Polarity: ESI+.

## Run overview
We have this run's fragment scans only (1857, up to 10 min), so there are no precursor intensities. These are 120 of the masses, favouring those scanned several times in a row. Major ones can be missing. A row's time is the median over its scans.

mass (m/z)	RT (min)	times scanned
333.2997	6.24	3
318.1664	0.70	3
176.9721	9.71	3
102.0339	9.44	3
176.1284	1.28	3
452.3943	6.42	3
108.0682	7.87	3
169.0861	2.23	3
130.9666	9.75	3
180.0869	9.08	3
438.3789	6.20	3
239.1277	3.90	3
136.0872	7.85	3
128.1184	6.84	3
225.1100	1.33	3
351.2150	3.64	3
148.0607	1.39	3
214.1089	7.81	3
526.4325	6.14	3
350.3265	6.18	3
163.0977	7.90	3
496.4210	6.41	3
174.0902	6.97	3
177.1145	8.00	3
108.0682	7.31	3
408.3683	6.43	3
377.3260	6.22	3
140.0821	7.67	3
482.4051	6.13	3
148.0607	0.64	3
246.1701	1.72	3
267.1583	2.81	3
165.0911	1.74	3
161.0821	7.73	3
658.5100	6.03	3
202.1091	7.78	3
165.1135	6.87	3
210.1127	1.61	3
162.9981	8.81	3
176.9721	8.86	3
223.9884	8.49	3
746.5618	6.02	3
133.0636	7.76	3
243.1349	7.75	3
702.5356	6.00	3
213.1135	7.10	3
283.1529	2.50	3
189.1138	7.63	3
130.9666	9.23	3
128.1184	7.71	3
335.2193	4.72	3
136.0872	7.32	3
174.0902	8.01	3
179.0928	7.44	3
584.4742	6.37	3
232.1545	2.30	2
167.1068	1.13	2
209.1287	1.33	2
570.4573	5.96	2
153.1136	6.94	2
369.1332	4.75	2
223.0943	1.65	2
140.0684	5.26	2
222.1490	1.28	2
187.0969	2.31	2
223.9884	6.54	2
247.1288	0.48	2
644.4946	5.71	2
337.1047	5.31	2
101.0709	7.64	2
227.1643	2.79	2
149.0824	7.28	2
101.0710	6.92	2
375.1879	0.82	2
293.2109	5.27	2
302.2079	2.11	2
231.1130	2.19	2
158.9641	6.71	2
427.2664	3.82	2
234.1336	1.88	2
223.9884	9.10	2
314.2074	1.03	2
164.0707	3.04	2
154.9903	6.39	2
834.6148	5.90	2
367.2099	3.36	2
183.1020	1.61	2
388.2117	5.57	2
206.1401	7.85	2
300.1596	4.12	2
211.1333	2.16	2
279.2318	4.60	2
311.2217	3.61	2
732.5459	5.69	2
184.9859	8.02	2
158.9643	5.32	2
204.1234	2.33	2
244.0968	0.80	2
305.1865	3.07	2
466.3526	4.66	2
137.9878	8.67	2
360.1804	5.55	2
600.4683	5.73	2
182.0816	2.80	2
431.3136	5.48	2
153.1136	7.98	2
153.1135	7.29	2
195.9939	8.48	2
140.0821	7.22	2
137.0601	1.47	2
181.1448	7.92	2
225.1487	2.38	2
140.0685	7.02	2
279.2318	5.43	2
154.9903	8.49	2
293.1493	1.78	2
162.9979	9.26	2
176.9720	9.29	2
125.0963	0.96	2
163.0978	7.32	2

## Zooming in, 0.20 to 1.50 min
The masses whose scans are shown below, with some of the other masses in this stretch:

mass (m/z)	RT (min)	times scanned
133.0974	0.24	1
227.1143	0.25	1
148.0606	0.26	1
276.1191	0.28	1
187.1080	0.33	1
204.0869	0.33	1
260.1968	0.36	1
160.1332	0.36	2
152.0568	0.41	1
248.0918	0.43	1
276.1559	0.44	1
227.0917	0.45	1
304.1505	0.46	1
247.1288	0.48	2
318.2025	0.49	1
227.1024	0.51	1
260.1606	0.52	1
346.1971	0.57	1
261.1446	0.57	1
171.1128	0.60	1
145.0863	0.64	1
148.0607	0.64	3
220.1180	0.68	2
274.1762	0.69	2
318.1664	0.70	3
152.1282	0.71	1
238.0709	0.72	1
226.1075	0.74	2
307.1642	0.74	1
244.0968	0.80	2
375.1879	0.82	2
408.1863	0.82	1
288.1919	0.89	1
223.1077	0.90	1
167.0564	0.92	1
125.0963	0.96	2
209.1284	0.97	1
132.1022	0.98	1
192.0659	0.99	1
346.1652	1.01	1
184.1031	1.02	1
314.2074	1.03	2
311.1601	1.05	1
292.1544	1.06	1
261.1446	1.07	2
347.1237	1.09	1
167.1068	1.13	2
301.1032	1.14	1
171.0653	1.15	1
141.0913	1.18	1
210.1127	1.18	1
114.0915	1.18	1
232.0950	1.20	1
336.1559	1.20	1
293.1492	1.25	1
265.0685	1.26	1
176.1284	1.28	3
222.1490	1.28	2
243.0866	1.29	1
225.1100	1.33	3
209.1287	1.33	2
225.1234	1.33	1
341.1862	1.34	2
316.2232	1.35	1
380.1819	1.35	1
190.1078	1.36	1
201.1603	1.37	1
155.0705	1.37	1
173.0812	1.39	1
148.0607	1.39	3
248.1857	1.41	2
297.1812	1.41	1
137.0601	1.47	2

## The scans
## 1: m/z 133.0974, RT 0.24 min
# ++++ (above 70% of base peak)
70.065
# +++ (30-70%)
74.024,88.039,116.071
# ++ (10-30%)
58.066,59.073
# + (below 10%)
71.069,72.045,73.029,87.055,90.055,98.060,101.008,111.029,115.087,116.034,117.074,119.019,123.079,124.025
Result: Mass differences fit NH3 to 116.071, C2H7N to 88.039, C3H9N to 74.024, C2H5NO2 to 58.066. Composition C5H13N2O2+; not identified further. (p = 0.97) Class: Carboxylic acids and derivatives. A better scan would help confirm this.

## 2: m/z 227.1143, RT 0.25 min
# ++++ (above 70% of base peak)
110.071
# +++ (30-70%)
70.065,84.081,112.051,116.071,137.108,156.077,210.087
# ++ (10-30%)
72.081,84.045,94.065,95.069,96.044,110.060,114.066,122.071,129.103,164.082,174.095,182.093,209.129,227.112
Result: Likely formula C9H14N4O3 ([M+H]+, ion C9H15N4O3+). (p = 0.95)

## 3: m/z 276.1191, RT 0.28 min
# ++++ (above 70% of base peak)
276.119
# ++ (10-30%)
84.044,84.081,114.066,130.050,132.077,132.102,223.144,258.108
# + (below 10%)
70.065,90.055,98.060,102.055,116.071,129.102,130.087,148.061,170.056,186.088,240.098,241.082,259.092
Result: Tentative composition C10H18N3O6+. (p = 0.81) Class: Carboxylic acids and derivatives.

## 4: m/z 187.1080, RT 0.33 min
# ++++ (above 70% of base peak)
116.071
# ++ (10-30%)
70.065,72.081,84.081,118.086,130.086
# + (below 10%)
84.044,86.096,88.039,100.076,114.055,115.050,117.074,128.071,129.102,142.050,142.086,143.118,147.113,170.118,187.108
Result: Likely formula C8H14N2O3 ([M+H]+, ion C8H15N2O3+). (p = 0.96). Class: Carboxylic acids and derivatives.
Possible structures for C8H14N2O3 [M+H]+ (probability):
Alanyl-proline, CC(N)C(=O)N1CCCC1C(=O)O, p=0.47
1-[2-(methylamino)acetyl]pyrrolidine-2-carboxylic acid, CNCC(=O)N1CCCC1C(=O)O, p=0.04
other, p=0.49

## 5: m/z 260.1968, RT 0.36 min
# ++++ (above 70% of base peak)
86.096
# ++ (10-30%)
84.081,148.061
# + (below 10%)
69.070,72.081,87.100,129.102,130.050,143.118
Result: Assigned product ions: 143.118 C7H15N2O+, 130.050 C5H8NO3+, 129.102 C6H13N2O+, 86.096 C5H12N+, 84.081 C5H10N+, 72.081 C4H10N+. Likely formula C12H25N3O3 ([M+H]+, ion C12H26N3O3+). (p = 0.99).
Possible structures for C12H25N3O3 [M+H]+ (probability):
isoleucyl-lysine, CCC(C)C(N)C(=O)NC(CCCCN)C(=O)O, p=0.17
leucyllysine, CC(C)CC(N)C(=O)NC(CCCCN)C(=O)O, p=0.10
H-Lys-Leu-OH, CC(C)CC(NC(=O)C(N)CCCCN)C(=O)O, p=0.04
Lysyl-Isoleucine, CCC(C)C(NC(=O)C(N)CCCCN)C(=O)O, p=0.04
other, p=0.65

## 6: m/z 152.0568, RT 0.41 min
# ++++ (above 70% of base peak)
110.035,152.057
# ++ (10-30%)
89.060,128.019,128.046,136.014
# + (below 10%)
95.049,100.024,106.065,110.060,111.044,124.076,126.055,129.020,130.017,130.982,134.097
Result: Composition C5H6N5O+; not identified further. (p = 1.00)

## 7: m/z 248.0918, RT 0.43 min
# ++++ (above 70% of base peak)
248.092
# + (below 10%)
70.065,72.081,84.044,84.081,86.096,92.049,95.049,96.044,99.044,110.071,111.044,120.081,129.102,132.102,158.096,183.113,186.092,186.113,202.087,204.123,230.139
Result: Composition C13H14NO4+; not identified further. (p = 0.97)

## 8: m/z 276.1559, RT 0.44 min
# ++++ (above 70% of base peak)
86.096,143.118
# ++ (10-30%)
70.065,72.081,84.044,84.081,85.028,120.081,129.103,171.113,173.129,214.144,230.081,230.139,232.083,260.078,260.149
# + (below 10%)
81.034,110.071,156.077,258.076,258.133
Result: Likely formula C11H21N3O5 ([M+H]+, ion C11H22N3O5+). (p = 0.96)

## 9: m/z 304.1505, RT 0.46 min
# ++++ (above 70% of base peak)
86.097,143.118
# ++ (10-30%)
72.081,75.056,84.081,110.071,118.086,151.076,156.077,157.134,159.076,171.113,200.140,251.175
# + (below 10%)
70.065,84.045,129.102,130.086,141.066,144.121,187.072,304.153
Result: Fragments: 157.134 C8H17N2O+, 156.077 C6H10N3O2+, 151.076 C9H11O2+, 143.118 C7H15N2O+, 86.097 C5H12N+, 72.081 C4H10N+. Likely formula C12H21N3O6 ([M+H]+, ion C12H22N3O6+). (p = 0.96).
Possible structures for C12H21N3O6 [M+H]+ (probability):
Gly-Ile-Asp, CCC(C)C(NC(=O)CN)C(=O)NC(CC(=O)O)C(=O)O, p=0.09
Gly-Leu-Asp, CC(C)CC(NC(=O)CN)C(=O)NC(CC(=O)O)C(=O)O, p=0.04
other, p=0.87

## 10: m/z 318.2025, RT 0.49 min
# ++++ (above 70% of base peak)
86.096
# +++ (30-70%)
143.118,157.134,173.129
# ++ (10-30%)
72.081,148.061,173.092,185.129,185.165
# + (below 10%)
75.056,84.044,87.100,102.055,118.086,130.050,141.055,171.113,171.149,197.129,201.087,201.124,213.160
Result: Peaks explained: 173.129 C8H17N2O2+, 157.134 C8H17N2O+, 143.118 C7H15N2O+, 86.096 C5H12N+. Likely formula C14H27N3O5 ([M+H]+, ion C14H28N3O5+). (p = 0.77).
Possible structures for C14H27N3O5 [M+H]+ (probability):
Ser-Leu-Val, CC(C)CC(NC(=O)C(N)CO)C(=O)NC(C(=O)O)C(C)C, p=0.14
Leu-Ser-Val, CC(C)CC(N)C(=O)NC(CO)C(=O)NC(C(=O)O)C(C)C, p=0.12
Ser-Ile-Val, CCC(C)C(NC(=O)C(N)CO)C(=O)NC(C(=O)O)C(C)C, p=0.10
Val-Ile-Ser, CCC(C)C(NC(=O)C(N)C(C)C)C(=O)NC(CO)C(=O)O, p=0.07
Leu-Val-Ser, CC(C)CC(N)C(=O)NC(C(=O)NC(CO)C(=O)O)C(C)C, p=0.07
other, p=0.50

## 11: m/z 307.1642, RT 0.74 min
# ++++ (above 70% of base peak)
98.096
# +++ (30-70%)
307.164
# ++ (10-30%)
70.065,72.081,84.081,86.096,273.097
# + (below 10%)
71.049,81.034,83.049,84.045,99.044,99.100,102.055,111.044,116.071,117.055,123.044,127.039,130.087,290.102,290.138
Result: Assigned ions: 98.096 C6H12N+, 72.081 C4H10N+. Likely formula C16H22N2O4 ([M+H]+, ion C16H23N2O4+). (p = 0.70)

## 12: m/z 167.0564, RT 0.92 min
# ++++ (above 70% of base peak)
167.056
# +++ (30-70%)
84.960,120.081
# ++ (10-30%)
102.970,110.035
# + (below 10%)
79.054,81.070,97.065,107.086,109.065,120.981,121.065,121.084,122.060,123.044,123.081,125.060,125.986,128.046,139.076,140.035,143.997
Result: Peaks explained: 128.046 C4H6N3O2+, 110.035 C4H4N3O+. Tentative composition C6H7N4O2+.

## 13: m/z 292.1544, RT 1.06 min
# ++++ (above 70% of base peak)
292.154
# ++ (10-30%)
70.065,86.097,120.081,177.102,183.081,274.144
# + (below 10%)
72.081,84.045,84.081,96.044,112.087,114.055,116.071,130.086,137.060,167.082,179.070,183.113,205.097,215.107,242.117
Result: Mass differences fit H2O to 274.144. Tentative composition C16H22NO4+. (p = 0.63)

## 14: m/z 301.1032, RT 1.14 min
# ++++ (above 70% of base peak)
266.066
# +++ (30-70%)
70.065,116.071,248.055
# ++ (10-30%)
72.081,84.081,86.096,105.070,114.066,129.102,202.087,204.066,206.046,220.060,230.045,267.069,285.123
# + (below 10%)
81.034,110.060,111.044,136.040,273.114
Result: Mass differences fit H2O + NH3 to 266.066. Tentatively O=C(O)CCC(Nc1c(O)cccc1C(=O)O)C(=O)O or a related isomer (C12H13NO7, [M+NH4]+). (p = 0.54).
Possible structures for C12H13NO7 [M+NH4]+ (probability):
O=C(O)CCC(Nc1c(O)cccc1C(=O)O)C(=O)O, p=0.26
O=C(O)CCC(Nc1cc(C(=O)O)ccc1O)C(=O)O, p=0.21
other, p=0.53

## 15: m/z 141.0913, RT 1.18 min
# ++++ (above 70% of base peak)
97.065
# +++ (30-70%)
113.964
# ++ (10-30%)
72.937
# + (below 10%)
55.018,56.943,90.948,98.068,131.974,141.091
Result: Assigned product ions: 97.065 C6H9O+, 55.018 C3H3O+. Composition C8H13O2+; not identified further. (p = 1.00).
Possible structures for C8H12O2 [M+H]+ (probability):
ethenyl hex-2-enoate, C=COC(=O)C=CCCC, p=0.23
6-ethenoxyhex-1-en-3-one, C=COCCCC(=O)C=C, p=0.07
CCCC=CC(=O)CC=O (in silico), p=0.05
5-oxooct-6-enal, CC=CC(=O)CCCC=O, p=0.04
ethenyl 4-methylpent-2-enoate, C=COC(=O)C=CC(C)C, p=0.04
other, p=0.57

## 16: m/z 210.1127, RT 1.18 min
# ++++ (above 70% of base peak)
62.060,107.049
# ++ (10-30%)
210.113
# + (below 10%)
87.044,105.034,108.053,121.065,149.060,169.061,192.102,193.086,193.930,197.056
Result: Fragment formulas: 149.060 C9H9O2+, 107.049 C7H7O+, 62.060 C2H8NO+. Likely formula C11H15NO3 ([M+H]+, ion C11H16NO3+). (p = 0.97).
Possible structures for C11H15NO3 [M+H]+ (probability):
N-(2-hydroxyethyl)-3-(4-hydroxyphenyl)propanamide, O=C(CCc1ccc(O)cc1)NCCO, p=0.28
NCCOC(=O)CCc1ccc(O)cc1 (in silico), p=0.11
other, p=0.61

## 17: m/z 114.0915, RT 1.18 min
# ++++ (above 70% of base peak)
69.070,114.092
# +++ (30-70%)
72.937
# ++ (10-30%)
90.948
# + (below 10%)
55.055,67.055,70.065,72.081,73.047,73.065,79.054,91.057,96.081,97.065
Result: Peaks explained: 79.054 C6H7+, 73.065 C4H9O+, 69.070 C5H9+. Composition C6H12NO+; not identified further. (p = 1.00)

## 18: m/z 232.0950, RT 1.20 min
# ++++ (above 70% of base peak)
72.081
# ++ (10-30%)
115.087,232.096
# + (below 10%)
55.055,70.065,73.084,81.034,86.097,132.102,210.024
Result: Comes out with scan 16, and together they fit one molecule, C11H15NO3, as [M+H]+ there and [M+Na]+ here. Going by this scan only: Fragments with one fitting formula: 115.087 C5H11N2O+, 86.097 C5H12N+, 81.034 C5H5O+, 72.081 C4H10N+, 55.055 C4H7+.

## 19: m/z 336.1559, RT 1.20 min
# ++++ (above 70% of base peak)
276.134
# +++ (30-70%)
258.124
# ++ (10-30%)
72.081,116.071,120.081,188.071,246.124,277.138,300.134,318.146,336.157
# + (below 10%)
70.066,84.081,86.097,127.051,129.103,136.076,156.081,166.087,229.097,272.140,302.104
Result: Formula C16H21N3O5 ([M+H]+), rings plus double bonds: 8. No structure assigned.

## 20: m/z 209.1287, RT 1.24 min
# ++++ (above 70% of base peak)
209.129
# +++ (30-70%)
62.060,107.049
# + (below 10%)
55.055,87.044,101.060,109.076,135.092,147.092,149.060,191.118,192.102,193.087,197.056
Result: Assigned ions: 107.049 C7H7O+, 62.060 C2H8NO+. Composition C11H17N2O2+; not identified further. (p = 0.95)

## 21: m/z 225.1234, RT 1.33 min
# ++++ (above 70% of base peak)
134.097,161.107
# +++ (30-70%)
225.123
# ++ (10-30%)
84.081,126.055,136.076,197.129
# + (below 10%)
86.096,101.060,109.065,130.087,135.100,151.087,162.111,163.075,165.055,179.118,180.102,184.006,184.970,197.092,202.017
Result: Likely formula C11H16N2O3 ([M+H]+, ion C11H17N2O3+). (p = 0.70) Class: Carboxylic acids and derivatives.

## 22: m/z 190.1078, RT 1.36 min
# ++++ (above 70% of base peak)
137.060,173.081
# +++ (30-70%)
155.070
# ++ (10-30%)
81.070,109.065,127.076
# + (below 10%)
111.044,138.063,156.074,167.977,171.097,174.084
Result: Likely formula C8H12O4 ([M+NH4]+, ion C8H16NO4+). (p = 0.96)

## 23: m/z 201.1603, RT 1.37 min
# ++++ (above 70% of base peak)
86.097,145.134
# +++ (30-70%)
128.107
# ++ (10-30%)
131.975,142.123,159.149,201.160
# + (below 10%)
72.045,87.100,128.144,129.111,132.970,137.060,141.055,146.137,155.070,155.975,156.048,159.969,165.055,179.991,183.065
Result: [M+H]+ of C10H20N2O2; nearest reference C(C)(=O)NCCCCCNC(=O)CC, or a close isomer.

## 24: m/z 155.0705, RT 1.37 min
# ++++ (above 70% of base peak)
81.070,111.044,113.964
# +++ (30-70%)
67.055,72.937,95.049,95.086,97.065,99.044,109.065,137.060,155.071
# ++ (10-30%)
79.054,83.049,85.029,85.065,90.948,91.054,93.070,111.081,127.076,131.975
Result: Composition C8H11O3+; not identified further. (p = 1.00)

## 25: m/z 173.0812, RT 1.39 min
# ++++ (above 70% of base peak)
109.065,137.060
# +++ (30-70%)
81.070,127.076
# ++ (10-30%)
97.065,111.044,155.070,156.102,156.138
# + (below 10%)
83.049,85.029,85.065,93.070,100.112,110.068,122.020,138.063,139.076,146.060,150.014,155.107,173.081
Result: Elutes with scan 22, and the two masses fit one molecule, C8H12O4, as [M+NH4]+ there and [M+H]+ here. That would make the ion C8H13O4+.

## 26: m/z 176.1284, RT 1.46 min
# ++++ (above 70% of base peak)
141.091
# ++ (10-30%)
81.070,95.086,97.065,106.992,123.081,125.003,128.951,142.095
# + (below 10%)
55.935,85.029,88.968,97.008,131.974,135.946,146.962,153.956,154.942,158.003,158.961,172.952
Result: Likely formula C8H14O3 ([M+NH4]+, ion C8H18NO3+). (p = 0.93).
Possible structures for C8H14O3 [M+NH4]+ (probability):
5-ethyl-5-[(1R)-1-hydroxyethyl]oxolan-2-one, CCC1(C(C)O)CCC(=O)O1, p=0.05
4-ethyl-5-oxohexanoic acid, CCC(CCC(=O)O)C(C)=O, p=0.05
6-(1-hydroxyethyl)-5-methyloxan-2-one, CC(O)C1OC(=O)CCC1C, p=0.04
other, p=0.86

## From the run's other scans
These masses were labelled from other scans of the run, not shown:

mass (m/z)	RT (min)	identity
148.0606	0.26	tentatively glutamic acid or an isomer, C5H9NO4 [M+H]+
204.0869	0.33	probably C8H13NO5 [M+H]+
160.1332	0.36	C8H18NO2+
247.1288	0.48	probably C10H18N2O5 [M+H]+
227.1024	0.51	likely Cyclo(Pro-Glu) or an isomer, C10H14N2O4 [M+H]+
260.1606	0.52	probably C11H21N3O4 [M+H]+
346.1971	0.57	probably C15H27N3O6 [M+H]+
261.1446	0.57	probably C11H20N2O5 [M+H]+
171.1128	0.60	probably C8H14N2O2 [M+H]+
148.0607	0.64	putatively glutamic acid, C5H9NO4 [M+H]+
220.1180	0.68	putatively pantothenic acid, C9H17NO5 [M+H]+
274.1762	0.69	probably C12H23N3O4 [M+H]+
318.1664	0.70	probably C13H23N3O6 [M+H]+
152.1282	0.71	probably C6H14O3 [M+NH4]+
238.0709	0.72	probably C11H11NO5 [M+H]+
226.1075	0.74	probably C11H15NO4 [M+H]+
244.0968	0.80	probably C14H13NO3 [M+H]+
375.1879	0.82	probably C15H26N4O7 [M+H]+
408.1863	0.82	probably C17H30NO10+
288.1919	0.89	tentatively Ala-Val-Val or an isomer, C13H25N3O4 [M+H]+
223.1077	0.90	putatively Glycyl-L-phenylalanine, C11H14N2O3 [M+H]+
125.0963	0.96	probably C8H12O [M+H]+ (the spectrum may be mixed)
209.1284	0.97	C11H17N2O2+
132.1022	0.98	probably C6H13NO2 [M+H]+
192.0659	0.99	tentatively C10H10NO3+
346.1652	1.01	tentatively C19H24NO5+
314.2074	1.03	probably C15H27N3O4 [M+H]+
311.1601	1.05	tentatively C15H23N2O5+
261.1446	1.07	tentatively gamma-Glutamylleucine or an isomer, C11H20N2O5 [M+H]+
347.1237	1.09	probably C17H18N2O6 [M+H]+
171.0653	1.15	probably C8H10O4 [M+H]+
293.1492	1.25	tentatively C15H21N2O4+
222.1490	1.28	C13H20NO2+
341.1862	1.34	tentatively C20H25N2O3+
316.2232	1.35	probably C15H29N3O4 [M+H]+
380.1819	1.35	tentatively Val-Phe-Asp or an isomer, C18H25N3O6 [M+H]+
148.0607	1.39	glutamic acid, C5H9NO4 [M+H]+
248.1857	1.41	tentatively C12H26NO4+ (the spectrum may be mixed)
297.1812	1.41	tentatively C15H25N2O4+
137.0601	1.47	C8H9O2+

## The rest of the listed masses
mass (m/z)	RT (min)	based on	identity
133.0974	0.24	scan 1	probably C5H13N2O2+
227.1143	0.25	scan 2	probably C9H14N4O3 [M+H]+
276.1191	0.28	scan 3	tentatively C10H18N3O6+
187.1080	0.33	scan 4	probably C8H14N2O3 [M+H]+
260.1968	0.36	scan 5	probably C12H25N3O3 [M+H]+
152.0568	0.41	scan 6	C5H6N5O+
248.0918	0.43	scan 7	C13H14NO4+
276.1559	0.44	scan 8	probably C11H21N3O5 [M+H]+
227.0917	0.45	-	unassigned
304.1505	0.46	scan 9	probably C12H21N3O6 [M+H]+
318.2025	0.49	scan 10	probably C14H27N3O5 [M+H]+
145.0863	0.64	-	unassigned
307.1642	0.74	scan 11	probably C16H22N2O4 [M+H]+
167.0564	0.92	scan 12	tentatively C6H7N4O2+
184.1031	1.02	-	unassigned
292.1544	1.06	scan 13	tentatively C16H22NO4+
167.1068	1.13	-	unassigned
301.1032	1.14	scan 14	tentatively O=C(O)CCC(Nc1c(O)cccc1C(=O)O)C(=O)O or an isomer, C12H13NO7 [M+NH4]+
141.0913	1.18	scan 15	C8H13O2+
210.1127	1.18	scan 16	probably C11H15NO3 [M+H]+
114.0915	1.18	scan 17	C6H12NO+
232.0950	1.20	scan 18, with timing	probably [M+Na]+ of the molecule that gives 210.1127 (C11H15NO3)
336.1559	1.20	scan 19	probably C16H21N3O5 [M+H]+
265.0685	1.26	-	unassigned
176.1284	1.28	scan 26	probably C8H14O3 [M+NH4]+
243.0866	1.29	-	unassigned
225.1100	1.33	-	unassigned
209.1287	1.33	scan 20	C11H17N2O2+
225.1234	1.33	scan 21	probably C11H16N2O3 [M+H]+
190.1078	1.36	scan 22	probably C8H12O4 [M+NH4]+
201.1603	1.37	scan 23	tentatively CCC(=O)NCCCCCNC(C)=O or an isomer, C10H20N2O2 [M+H]+
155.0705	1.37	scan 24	C8H11O3+
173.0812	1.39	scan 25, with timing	probably [M+H]+ of the molecule that gives 190.1078 (C8H12O4)

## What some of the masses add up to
- At 1.18 min, 2 masses probably come from one molecule, C11H15NO3: 210.1127 [M+H]+ and 232.0950 [M+Na]+.
- At 1.36 min, 2 masses probably come from one molecule, C8H12O4: 190.1078 [M+NH4]+ and 173.0812 [M+H]+.